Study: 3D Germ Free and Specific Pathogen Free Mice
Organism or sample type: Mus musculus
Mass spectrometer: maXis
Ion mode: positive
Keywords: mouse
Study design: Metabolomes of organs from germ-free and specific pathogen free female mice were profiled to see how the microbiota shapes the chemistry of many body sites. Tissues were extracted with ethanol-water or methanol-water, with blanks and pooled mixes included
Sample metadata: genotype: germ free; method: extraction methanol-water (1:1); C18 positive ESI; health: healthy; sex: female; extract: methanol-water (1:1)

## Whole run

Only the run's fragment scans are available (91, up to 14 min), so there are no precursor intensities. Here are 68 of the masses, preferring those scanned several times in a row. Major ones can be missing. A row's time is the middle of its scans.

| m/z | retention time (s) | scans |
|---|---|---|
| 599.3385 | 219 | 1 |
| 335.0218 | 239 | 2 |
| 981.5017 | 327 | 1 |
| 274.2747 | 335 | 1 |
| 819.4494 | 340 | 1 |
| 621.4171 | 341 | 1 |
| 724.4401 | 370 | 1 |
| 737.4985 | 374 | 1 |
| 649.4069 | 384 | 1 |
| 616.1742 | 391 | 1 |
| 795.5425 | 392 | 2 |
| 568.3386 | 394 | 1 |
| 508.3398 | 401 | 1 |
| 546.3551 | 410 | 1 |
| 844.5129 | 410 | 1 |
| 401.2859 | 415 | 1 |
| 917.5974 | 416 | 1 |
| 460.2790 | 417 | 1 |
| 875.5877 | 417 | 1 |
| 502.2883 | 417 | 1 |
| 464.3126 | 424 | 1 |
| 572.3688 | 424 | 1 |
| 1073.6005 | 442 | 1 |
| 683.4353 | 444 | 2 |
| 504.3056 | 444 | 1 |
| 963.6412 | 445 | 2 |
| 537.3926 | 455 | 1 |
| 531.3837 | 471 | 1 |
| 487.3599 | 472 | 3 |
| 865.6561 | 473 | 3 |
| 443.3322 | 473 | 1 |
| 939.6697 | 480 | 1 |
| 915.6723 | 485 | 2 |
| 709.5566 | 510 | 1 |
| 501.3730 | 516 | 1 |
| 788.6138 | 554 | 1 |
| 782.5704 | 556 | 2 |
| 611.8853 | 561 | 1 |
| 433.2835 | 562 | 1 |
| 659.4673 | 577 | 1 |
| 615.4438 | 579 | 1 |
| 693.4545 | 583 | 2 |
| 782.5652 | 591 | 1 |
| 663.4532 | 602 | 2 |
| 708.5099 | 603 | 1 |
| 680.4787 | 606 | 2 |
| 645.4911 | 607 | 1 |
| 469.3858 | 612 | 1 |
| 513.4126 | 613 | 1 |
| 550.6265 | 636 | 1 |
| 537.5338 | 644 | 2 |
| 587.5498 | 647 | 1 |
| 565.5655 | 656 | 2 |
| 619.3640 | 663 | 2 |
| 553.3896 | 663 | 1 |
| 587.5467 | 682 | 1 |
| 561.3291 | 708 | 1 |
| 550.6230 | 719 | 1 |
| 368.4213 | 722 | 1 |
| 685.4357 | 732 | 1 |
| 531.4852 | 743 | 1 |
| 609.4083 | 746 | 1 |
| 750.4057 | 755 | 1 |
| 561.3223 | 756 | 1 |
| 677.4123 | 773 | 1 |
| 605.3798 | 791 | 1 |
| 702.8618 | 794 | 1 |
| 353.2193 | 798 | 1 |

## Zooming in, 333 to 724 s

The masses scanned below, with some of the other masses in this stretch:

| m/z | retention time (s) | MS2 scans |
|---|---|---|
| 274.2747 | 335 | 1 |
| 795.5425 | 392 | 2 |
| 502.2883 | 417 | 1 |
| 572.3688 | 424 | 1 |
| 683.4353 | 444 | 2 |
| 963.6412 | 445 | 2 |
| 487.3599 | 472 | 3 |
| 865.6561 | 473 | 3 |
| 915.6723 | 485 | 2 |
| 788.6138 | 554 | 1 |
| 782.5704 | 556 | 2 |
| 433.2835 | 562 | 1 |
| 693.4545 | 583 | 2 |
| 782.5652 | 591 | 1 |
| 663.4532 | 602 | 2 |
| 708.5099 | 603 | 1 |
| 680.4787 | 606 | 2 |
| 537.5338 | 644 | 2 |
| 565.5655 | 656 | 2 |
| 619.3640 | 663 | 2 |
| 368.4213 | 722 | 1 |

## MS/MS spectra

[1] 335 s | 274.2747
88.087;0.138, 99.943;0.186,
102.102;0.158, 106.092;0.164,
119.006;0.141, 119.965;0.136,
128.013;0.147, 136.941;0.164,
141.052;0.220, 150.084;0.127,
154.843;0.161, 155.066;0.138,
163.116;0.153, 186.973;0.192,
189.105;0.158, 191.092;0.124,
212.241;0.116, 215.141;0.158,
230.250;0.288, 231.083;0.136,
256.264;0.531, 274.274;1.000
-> Tentative composition C16H36NO2+. Some main peaks are unassigned, so the spectrum may be mixed.

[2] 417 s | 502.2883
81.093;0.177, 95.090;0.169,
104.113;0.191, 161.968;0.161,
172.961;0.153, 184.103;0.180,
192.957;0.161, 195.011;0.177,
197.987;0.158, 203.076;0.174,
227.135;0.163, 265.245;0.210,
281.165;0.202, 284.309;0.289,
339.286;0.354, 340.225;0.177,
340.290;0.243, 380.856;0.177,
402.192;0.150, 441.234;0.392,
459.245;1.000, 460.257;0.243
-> Composition C23H46NNaO7P+; not identified further. This scan alone may not settle the call.

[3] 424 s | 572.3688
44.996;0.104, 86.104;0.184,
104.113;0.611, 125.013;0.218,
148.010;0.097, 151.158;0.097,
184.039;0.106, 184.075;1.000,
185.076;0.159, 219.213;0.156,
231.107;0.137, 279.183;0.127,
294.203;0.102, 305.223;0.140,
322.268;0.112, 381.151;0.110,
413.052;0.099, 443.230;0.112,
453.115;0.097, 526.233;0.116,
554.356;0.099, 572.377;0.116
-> Tentative composition C30H55NO7P+.

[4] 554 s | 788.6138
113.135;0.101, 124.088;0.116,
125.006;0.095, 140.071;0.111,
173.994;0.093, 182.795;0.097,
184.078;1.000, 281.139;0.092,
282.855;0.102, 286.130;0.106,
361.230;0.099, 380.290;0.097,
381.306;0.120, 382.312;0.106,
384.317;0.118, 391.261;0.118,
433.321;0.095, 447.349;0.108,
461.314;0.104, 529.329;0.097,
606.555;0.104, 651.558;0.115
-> Tentative composition C44H87NO8P+. Some main peaks are unassigned, so the spectrum may be mixed.

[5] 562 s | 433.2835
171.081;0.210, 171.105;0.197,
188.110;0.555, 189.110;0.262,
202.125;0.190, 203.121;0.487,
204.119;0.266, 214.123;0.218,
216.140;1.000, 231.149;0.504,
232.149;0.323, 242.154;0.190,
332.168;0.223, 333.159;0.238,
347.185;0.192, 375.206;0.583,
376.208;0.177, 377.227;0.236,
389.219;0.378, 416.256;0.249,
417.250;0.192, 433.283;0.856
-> C28H37N2O2+; most likely C28H36N2O2 as [M+H]+. No structure assigned. Some main peaks are unassigned, so the spectrum may be mixed.

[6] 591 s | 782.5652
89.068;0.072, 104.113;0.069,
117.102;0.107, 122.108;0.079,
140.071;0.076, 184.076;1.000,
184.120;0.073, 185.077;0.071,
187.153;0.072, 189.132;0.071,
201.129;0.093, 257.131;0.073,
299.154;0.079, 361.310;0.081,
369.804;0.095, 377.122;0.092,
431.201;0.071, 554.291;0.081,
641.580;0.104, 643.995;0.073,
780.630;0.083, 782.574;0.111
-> C44H81NO8P+; most likely C44H80NO8P as [M+H]+. No structure assigned. Estimated probability 0.75. Likely class: Glycerophospholipids.
Peak formulas, by exact mass: m/z 361.310 C24H41O2+; m/z 257.131 C13H22O3P+; m/z 184.076 C12H10NO+; m/z 140.071 C7H10NO2+

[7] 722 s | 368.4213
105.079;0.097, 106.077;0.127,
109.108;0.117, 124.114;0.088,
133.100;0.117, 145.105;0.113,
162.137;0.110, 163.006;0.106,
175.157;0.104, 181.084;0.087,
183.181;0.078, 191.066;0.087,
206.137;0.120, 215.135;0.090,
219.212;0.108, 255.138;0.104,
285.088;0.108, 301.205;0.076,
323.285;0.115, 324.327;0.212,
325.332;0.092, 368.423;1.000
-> Small ions: 133.100 C10H13+. Formula: undetermined. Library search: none.

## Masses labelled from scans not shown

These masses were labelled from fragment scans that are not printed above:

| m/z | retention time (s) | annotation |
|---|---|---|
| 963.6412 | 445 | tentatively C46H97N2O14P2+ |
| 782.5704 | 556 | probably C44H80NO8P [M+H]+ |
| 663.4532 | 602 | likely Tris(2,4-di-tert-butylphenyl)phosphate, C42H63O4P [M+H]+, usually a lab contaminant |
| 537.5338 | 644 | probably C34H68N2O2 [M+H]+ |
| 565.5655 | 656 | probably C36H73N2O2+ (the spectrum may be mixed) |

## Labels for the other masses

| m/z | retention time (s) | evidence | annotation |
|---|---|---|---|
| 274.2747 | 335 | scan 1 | tentatively C16H36NO2+ (the spectrum may be mixed) |
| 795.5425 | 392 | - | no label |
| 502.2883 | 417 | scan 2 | probably C23H46NNaO7P+ |
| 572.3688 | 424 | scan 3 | tentatively C30H55NO7P+ |
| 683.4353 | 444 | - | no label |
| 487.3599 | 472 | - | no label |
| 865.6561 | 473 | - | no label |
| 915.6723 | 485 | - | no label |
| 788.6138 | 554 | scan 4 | tentatively C44H87NO8P+ (the spectrum may be mixed) |
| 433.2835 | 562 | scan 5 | probably C28H36N2O2 [M+H]+ (the spectrum may be mixed) |
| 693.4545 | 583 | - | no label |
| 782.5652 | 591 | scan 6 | probably C44H80NO8P [M+H]+ |
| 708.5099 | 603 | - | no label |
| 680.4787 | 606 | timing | probably [M+NH4]+ of the molecule that gives 663.4532 (likely Tris(2,4-di-tert-butylphenyl)phosphate), usually a lab contaminant |
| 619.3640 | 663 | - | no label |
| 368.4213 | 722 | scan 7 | no label |

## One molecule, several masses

- At 602 s, 2 masses probably come from one molecule, likely Tris(2,4-di-tert-butylphenyl)phosphate (C42H63O4P), usually a lab contaminant: 663.4532 [M+H]+ and 680.4787 [M+NH4]+.